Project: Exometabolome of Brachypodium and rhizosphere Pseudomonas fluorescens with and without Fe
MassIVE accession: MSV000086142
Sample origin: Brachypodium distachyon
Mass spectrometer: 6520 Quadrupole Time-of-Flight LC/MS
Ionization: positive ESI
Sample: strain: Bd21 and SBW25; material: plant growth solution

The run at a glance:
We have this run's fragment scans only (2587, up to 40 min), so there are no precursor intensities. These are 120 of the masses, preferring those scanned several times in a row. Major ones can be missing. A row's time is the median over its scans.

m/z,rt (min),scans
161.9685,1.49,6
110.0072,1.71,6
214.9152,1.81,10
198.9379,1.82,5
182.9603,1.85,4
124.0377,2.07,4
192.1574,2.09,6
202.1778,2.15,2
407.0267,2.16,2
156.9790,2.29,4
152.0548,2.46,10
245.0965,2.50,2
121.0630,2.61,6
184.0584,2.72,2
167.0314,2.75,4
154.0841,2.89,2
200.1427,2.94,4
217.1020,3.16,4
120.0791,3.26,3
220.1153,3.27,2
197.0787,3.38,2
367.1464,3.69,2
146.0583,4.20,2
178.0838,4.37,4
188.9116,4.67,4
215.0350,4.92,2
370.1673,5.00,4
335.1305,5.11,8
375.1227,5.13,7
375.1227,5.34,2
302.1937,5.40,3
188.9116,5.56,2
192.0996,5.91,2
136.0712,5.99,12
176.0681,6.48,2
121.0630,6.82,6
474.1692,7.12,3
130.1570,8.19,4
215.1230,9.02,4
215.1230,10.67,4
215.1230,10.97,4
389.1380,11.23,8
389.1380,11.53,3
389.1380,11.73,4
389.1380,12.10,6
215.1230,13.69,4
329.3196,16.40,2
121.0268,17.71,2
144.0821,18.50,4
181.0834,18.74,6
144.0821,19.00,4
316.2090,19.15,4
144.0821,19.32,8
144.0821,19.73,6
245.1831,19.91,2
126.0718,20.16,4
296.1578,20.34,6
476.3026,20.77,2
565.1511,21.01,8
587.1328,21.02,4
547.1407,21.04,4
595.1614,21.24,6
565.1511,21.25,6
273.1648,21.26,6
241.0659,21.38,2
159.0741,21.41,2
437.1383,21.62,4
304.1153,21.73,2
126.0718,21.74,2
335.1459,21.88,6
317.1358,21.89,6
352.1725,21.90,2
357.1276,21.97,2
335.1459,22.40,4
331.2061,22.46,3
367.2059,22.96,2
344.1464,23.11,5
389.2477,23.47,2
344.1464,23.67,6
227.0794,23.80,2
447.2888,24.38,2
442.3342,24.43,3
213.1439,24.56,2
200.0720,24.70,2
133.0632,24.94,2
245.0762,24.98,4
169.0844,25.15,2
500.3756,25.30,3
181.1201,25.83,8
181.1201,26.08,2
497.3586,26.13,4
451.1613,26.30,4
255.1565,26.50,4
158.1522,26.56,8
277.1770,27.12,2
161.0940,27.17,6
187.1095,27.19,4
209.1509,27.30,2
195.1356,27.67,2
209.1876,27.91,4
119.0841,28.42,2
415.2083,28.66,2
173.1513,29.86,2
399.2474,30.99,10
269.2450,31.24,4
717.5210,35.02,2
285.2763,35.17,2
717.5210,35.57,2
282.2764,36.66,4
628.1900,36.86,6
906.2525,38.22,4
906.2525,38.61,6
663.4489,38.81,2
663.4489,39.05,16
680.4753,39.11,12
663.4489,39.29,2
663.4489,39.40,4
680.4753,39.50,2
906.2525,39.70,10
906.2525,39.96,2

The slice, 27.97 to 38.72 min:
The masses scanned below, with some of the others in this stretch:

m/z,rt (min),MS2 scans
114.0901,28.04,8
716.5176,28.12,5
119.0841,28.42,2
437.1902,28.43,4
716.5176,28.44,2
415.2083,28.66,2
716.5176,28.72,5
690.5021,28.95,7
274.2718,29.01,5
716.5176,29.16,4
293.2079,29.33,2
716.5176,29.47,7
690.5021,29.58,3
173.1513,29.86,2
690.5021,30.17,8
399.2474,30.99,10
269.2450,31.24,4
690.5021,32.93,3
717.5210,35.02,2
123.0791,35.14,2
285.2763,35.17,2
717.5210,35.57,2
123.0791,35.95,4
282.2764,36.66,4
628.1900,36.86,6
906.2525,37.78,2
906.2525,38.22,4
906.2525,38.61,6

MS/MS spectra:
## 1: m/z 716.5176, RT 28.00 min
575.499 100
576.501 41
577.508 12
Level 3: PE 34:2 | C39H74NO8P | [M+H]+.
Annotated peaks:
- 575.499: C37H67O4+

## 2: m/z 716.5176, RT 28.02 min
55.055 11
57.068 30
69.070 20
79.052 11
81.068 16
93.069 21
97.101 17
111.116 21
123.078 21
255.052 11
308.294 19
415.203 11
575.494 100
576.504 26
Level 3: PE 34:2 | C39H74NO8P | [M+H]+. Sum composition; the individual chains are not resolved.
Annotated peaks:
- 576.504: C33H71NO4P+
- 308.294: C20H38NO+
- 111.116: C8H15+
- 97.101: C7H13+
- 93.069: C7H9+
- 69.070: C5H9+
- 57.068: C4H9+

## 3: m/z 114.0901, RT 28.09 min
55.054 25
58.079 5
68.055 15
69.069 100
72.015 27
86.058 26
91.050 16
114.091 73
Ion formula C6H12NO+; adduct and structure open. Estimated probability 0.94.
Annotated peaks:
- 114.091: C6H12NO+ (precursor)
- 69.069: C5H9+ (loss of CH3NO)
- 55.054: C4H7+ (loss of C2H5NO)

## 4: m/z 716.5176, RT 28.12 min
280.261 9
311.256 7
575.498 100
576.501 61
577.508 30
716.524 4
PE 34:2, C39H74NO8P, [M+H]+; phosphatidylethanolamine by its class-specific fragments. Only the total of carbons and double bonds is known.
Annotated peaks:
- 716.524: C39H75NO8P+ (precursor)
- 575.498: C37H67O4+
- 311.256: C19H35O3+
- 280.261: C18H34NO+

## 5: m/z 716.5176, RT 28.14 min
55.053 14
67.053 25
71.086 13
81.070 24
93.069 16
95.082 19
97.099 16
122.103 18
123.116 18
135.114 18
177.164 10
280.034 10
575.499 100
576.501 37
Lipid: PE 34:2 (C39H74NO8P, [M+H]+).
Annotated peaks:
- 575.499: C37H67O4+
- 123.116: C9H15+
- 93.069: C7H9+
- 81.070: C6H9+
- 71.086: C5H11+
- 67.053: C5H7+
- 55.053: C4H7+

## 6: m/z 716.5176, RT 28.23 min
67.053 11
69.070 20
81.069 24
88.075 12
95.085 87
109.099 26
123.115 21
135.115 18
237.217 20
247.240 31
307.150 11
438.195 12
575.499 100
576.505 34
Lipid: PE 34:2 (C39H74NO8P, [M+H]+).
Annotated peaks:
- 576.505: C33H71NO4P+
- 575.499: C37H67O4+
- 307.150: C17H23O5+
- 247.240: C18H31+
- 135.115: C10H15+
- 123.115: C9H15+
- 109.099: C8H13+
- 95.085: C7H11+
- 88.075: C4H10NO+
- 81.069: C6H9+
- 67.053: C5H7+

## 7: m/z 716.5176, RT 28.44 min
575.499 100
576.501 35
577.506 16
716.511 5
Lipid: PE 34:2 (C39H74NO8P, [M+H]+).
Annotated peaks:
- 716.511: C39H75NO8P+ (precursor)
- 575.499: C37H67O4+

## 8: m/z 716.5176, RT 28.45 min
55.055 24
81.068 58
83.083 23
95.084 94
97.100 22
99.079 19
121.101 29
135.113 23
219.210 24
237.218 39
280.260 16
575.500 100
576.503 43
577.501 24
Level 3: PE 34:2 | C39H74NO8P | [M+H]+.
Annotated peaks:
- 575.500: C37H67O4+
- 280.260: C18H34NO+
- 219.210: C16H27+
- 121.101: C9H13+
- 99.079: C6H11O+
- 97.100: C7H13+
- 95.084: C7H11+
- 81.068: C6H9+
- 55.055: C4H7+

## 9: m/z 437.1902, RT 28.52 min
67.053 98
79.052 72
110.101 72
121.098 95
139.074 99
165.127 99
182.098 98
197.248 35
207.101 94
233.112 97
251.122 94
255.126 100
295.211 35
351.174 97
Tentative composition C24H30NaO6+. This scan alone may not settle the call. Estimated probability 0.70.
Annotated peaks:
- 251.122: C12H20NaO4+
- 233.112: C12H18NaO3+
- 207.101: C12H15O3+
- 165.127: C11H17O+
- 139.074: C8H11O2+
- 67.053: C5H7+

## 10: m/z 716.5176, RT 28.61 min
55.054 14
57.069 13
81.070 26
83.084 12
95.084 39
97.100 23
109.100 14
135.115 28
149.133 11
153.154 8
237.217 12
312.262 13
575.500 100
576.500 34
phosphatidylethanolamine; PE 34:2; C39H74NO8P; [M+H]+. Sum composition; the individual chains are not resolved.
Annotated peaks:
- 575.500: C37H67O4+
- 135.115: C10H15+
- 109.100: C8H13+
- 97.100: C7H13+
- 83.084: C6H11+
- 81.070: C6H9+
- 57.069: C4H9+
- 55.054: C4H7+

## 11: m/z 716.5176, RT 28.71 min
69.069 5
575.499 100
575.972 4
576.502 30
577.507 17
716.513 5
Fragments are those of a phosphatidylethanolamine. Mass fits PE 34:2, C39H74NO8P, as [M+H]+.
Annotated peaks:
- 716.513: C39H75NO8P+ (precursor)
- 575.499: C37H67O4+
- 69.069: C5H9+

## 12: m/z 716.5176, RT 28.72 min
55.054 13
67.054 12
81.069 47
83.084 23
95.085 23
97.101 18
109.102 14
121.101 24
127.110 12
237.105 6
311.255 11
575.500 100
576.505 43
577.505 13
Level 3: PE 34:2 | C39H74NO8P | [M+H]+.
Annotated peaks:
- 575.500: C37H67O4+
- 311.255: C19H35O3+
- 127.110: C8H15O+
- 121.101: C9H13+
- 97.101: C7H13+
- 95.085: C7H11+
- 83.084: C6H11+
- 81.069: C6H9+
- 67.054: C5H7+
- 55.054: C4H7+

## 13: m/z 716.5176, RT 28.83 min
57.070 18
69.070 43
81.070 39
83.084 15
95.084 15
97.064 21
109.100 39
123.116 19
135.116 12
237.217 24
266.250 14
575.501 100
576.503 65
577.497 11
PE 34:2, C39H74NO8P, [M+H]+; phosphatidylethanolamine by its class-specific fragments.
Annotated peaks:
- 576.503: C33H71NO4P+
- 575.501: C37H67O4+
- 135.116: C10H15+
- 123.116: C9H15+
- 109.100: C8H13+
- 97.064: C6H9O+
- 83.084: C6H11+
- 81.070: C6H9+
- 69.070: C5H9+
- 57.070: C4H9+

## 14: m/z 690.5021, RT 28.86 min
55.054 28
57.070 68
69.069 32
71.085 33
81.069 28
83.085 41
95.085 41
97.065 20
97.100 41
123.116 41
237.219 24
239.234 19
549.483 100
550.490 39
Level 3: PE 32:1 | C37H72NO8P | [M+H]+.
Annotated peaks:
- 550.490: C31H69NO4P+
- 549.483: C35H65O4+
- 239.234: C16H31O+
- 237.219: C16H29O+
- 123.116: C9H15+
- 97.100: C7H13+
- 97.065: C6H9O+
- 95.085: C7H11+
- 83.085: C6H11+
- 81.069: C6H9+
- 71.085: C5H11+
- 69.069: C5H9+
- 57.070: C4H9+
- 55.054: C4H7+

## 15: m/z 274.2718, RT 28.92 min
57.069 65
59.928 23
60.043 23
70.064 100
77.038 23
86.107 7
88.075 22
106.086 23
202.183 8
Ion formula C16H36NO2+; adduct and structure open. Estimated probability 0.99.
Annotated peaks:
- 57.069: C4H9+

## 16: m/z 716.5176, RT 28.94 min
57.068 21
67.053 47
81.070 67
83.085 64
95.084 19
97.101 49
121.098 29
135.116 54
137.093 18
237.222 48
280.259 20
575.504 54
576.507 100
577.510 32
Lipid: PE 34:2 (C39H74NO8P, [M+H]+).
Annotated peaks:
- 576.507: C33H71NO4P+
- 135.116: C10H15+
- 97.101: C7H13+
- 95.084: C7H11+
- 83.085: C6H11+
- 67.053: C5H7+

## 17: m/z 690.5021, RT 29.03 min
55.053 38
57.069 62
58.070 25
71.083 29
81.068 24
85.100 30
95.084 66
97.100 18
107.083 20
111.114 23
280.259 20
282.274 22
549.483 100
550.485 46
[M+H]+ of PE 32:1, C37H72NO8P (rule-based lipid annotation).
Annotated peaks:
- 549.483: C35H65O4+
- 97.100: C7H13+
- 95.084: C7H11+
- 85.100: C6H13+
- 57.069: C4H9+
- 55.053: C4H7+

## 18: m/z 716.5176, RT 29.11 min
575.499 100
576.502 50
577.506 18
PE 34:2, C39H74NO8P, [M+H]+; phosphatidylethanolamine by its class-specific fragments. Sum composition; the individual chains are not resolved.
Annotated peaks:
- 575.499: C37H67O4+

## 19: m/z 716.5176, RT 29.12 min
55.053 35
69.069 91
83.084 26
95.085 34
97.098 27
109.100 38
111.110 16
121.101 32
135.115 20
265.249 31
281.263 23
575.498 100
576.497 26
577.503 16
[M+H]+ of PE 34:2, C39H74NO8P (rule-based lipid annotation).
Annotated peaks:
- 576.497: C36H66NO4+
- 575.498: C37H67O4+
- 265.249: C18H33O+
- 135.115: C10H15+
- 121.101: C9H13+
- 109.100: C8H13+
- 95.085: C7H11+
- 83.084: C6H11+
- 69.069: C5H9+
- 55.053: C4H7+

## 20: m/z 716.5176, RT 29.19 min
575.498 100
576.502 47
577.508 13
Level 3: PE 34:2 | C39H74NO8P | [M+H]+. Only the total of carbons and double bonds is known.
Annotated peaks:
- 575.498: C37H67O4+

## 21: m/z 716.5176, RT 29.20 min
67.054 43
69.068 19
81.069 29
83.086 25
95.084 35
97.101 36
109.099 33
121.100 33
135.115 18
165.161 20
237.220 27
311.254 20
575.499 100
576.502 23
Fragments are those of a phosphatidylethanolamine. Mass fits PE 34:2, C39H74NO8P, as [M+H]+.
Annotated peaks:
- 575.499: C37H67O4+
- 311.254: C19H35O3+
- 237.220: C16H29O+
- 165.161: C12H21+
- 135.115: C10H15+
- 121.100: C9H13+
- 109.099: C8H13+
- 97.101: C7H13+
- 95.084: C7H11+
- 81.069: C6H9+
- 67.054: C5H7+

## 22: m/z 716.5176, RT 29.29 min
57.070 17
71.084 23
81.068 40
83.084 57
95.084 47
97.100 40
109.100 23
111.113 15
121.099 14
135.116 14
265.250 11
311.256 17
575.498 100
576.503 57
Level 3: PE 34:2 | C39H74NO8P | [M+H]+.
Annotated peaks:
- 576.503: C37H68O4+•
- 575.498: C37H67O4+
- 311.256: C19H35O3+
- 265.250: C18H33O+
- 135.116: C10H15+
- 109.100: C8H13+
- 97.100: C7H13+
- 95.084: C7H11+
- 83.084: C6H11+
- 81.068: C6H9+
- 71.084: C5H11+
- 57.070: C4H9+

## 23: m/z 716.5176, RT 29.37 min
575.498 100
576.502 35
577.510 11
Fragments are those of a phosphatidylethanolamine. Mass fits PE 34:2, C39H74NO8P, as [M+H]+.
Annotated peaks:
- 575.498: C37H67O4+

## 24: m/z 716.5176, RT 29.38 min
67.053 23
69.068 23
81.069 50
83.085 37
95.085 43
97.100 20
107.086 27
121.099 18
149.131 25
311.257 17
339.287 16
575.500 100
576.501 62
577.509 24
Lipid: PE 34:2 (C39H74NO8P, [M+H]+). Only the total of carbons and double bonds is known.
Annotated peaks:
- 575.500: C37H67O4+
- 339.287: C21H39O3+
- 311.257: C19H35O3+
- 149.131: C11H17+
- 121.099: C9H13+
- 97.100: C7H13+
- 95.085: C7H11+
- 83.085: C6H11+
- 81.069: C6H9+
- 67.053: C5H7+

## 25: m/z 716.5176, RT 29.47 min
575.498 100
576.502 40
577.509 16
Lipid: PE 34:2 (C39H74NO8P, [M+H]+). Only the total of carbons and double bonds is known.
Annotated peaks:
- 575.498: C37H67O4+

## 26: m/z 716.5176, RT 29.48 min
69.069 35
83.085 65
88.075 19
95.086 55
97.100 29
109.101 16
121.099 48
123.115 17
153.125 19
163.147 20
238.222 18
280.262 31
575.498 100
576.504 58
PE 34:2, C39H74NO8P, [M+H]+; phosphatidylethanolamine by its class-specific fragments.
Annotated peaks:
- 576.504: C33H71NO4P+
- 575.498: C37H67O4+
- 280.262: C18H34NO+
- 163.147: C12H19+
- 121.099: C9H13+
- 109.101: C8H13+
- 97.100: C7H13+
- 95.086: C7H11+
- 88.075: C4H10NO+
- 83.085: C6H11+
- 69.069: C5H9+

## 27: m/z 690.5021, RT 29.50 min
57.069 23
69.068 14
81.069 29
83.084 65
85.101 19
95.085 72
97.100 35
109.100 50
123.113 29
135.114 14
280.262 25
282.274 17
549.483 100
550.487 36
Level 3: PE 32:1 | C37H72NO8P | [M+H]+.
Annotated peaks:
- 549.483: C35H65O4+
- 280.262: C18H34NO+
- 109.100: C8H13+
- 97.100: C7H13+
- 95.085: C7H11+
- 85.101: C6H13+
- 83.084: C6H11+
- 81.069: C6H9+
- 57.069: C4H9+

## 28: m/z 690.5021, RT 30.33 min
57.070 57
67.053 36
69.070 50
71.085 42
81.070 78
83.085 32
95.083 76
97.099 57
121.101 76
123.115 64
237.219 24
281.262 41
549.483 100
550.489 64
Lipid: PE 32:1 (C37H72NO8P, [M+H]+).
Annotated peaks:
- 550.489: C31H69NO4P+
- 549.483: C35H65O4+
- 237.219: C16H29O+
- 123.115: C9H15+
- 121.101: C9H13+
- 97.099: C7H13+
- 83.085: C6H11+
- 81.070: C6H9+
- 71.085: C5H11+
- 69.070: C5H9+
- 67.053: C5H7+
- 57.070: C4H9+

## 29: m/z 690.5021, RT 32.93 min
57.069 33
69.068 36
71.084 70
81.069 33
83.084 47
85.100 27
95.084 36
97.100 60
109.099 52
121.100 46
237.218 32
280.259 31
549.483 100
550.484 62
[M+H]+ of PE 32:1, C37H72NO8P (rule-based lipid annotation).
Annotated peaks:
- 549.483: C35H65O4+
- 237.218: C16H29O+
- 121.100: C9H13+
- 97.100: C7H13+
- 85.100: C6H13+
- 83.084: C6H11+
- 81.069: C6H9+
- 71.084: C5H11+
- 69.068: C5H9+
- 57.069: C4H9+

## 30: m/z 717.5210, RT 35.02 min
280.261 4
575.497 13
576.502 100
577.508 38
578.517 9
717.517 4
Ion formula C39H75NO8P+; adduct and structure open. The selected precursor is its M+1 isotope peak. Estimated probability 0.95.

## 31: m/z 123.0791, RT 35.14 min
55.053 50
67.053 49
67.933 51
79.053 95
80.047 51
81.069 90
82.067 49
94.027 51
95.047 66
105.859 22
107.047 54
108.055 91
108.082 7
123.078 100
Ion formula C8H11O+; adduct and structure open. Estimated probability 0.96.
Annotated peaks:
- 123.078: C8H11O+ (precursor)
- 108.055: C7H8O+•
- 81.069: C6H9+ (loss of C2H2O)
- 79.053: C6H7+ (loss of C2H4O)
- 67.053: C5H7+ (loss of C3H4O)
- 55.053: C4H7+ (loss of C4H4O)
Candidates for C8H10O [M+H]+, with the chance of each:
- 6,7-dimethyl-2-oxabicyclo[3.2.0]hepta-1(5),3-diene, CC1c2ccoc2C1C: 0.14
- cyclohepta-1,3-diene-1-carbaldehyde, O=CC1=CC=CCCC1: 0.06
- octa-3,5-dien-7-yn-2-ol, C#CC=CC=CC(C)O: 0.05
- something else: 0.75

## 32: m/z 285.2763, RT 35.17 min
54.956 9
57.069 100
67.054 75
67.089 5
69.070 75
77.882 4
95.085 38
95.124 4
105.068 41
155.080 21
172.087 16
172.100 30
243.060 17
Tentatively stearic acid, CCCCCCCCCCCCCCCCCC(=O)O or a related isomer (C18H36O2, [M+H]+). Estimated probability 0.67. Class: Fatty Acyls.
Annotated peaks:
- 95.085: C7H11+
- 69.070: C5H9+
- 67.054: C5H7+
- 57.069: C4H9+
Candidates for C18H36O2 [M+H]+, with the chance of each:
- stearic acid, CCCCCCCCCCCCCCCCCC(=O)O: 0.30
- something else: 0.70

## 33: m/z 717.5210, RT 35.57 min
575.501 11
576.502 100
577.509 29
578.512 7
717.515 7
Ion formula C39H75NO8P+; adduct and structure open. The selected precursor is its M+1 isotope peak.

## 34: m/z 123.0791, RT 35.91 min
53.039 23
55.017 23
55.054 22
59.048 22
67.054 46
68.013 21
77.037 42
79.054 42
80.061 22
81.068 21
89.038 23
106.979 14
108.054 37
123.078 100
Ion formula C8H11O+; adduct and structure open. Estimated probability 0.98.
Annotated peaks:
- 123.078: C8H11O+ (precursor)
- 89.038: C7H5+
- 81.068: C6H9+ (loss of C2H2O)
- 79.054: C6H7+ (loss of C2H4O)
- 67.054: C5H7+ (loss of C3H4O)
- 59.048: C3H7O+ (loss of C5H4)
- 55.054: C4H7+ (loss of C4H4O)
- 55.017: C3H3O+ (loss of C5H8)
- 53.039: C4H5+ (loss of C4H6O)
Candidates for C8H10O [M+H]+, with the chance of each:
- 2,3-dimethylphenol, Cc1cccc(O)c1C: 0.06
- 2,5-dimethylphenol, Cc1ccc(C)c(O)c1: 0.05
- 2,4-dimethylphenol, Cc1ccc(O)c(C)c1: 0.04
- something else: 0.85

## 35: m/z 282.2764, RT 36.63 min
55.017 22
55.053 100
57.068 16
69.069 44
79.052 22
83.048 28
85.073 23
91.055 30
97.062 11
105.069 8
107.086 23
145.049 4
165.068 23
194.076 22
Ion formula C18H36NO+; adduct and structure open. Estimated probability 0.99.
Annotated peaks:
- 105.069: C8H9+
- 83.048: C5H7O+
- 69.069: C5H9+
- 55.053: C4H7+
- 55.017: C3H3O+

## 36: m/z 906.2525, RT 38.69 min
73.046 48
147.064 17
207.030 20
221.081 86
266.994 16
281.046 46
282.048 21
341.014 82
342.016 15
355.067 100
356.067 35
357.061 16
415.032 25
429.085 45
Likely siloxane background ion. Estimated probability 0.95.

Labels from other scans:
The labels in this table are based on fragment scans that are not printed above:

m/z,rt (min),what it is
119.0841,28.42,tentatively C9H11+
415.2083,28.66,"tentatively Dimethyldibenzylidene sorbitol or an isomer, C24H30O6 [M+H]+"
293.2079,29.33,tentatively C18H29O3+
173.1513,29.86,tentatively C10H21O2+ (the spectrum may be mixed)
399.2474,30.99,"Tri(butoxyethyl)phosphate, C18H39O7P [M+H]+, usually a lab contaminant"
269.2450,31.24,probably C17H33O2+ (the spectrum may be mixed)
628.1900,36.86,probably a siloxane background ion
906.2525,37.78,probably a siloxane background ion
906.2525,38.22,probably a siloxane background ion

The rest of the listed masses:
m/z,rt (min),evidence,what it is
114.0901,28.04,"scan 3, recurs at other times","C6H12NO+ (perhaps background, or a peak's tail)"
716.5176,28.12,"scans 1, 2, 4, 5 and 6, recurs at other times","PE 34:2, C39H74NO8P [M+H]+ (perhaps background, or a peak's tail)"
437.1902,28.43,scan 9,tentatively C24H30NaO6+
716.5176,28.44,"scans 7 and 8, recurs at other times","PE 34:2, C39H74NO8P [M+H]+ (perhaps background, or a peak's tail)"
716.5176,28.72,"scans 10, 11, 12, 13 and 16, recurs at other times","PE 34:2, C39H74NO8P [M+H]+ (perhaps background, or a peak's tail)"
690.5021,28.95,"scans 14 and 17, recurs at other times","PE 32:1, C37H72NO8P [M+H]+ (perhaps background, or a peak's tail)"
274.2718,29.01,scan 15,C16H36NO2+
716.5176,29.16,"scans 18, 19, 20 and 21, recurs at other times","PE 34:2, C39H74NO8P [M+H]+ (perhaps background, or a peak's tail)"
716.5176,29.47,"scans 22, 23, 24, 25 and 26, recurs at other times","PE 34:2, C39H74NO8P [M+H]+ (perhaps background, or a peak's tail)"
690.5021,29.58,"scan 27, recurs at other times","PE 32:1, C37H72NO8P [M+H]+ (perhaps background, or a peak's tail)"
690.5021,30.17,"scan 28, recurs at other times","PE 32:1, C37H72NO8P [M+H]+ (perhaps background, or a peak's tail)"
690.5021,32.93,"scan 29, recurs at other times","PE 32:1, C37H72NO8P [M+H]+ (perhaps background, or a peak's tail)"
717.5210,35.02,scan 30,perhaps an isotope peak of C39H75NO8P+
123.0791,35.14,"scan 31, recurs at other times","C8H11O+ (perhaps background, or a peak's tail)"
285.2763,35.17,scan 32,"tentatively stearic acid or an isomer, C18H36O2 [M+H]+"
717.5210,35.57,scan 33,perhaps an isotope peak of C39H75NO8P+
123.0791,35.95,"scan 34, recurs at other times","C8H11O+ (perhaps background, or a peak's tail)"
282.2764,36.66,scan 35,C18H36NO+
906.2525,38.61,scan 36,probably a siloxane background ion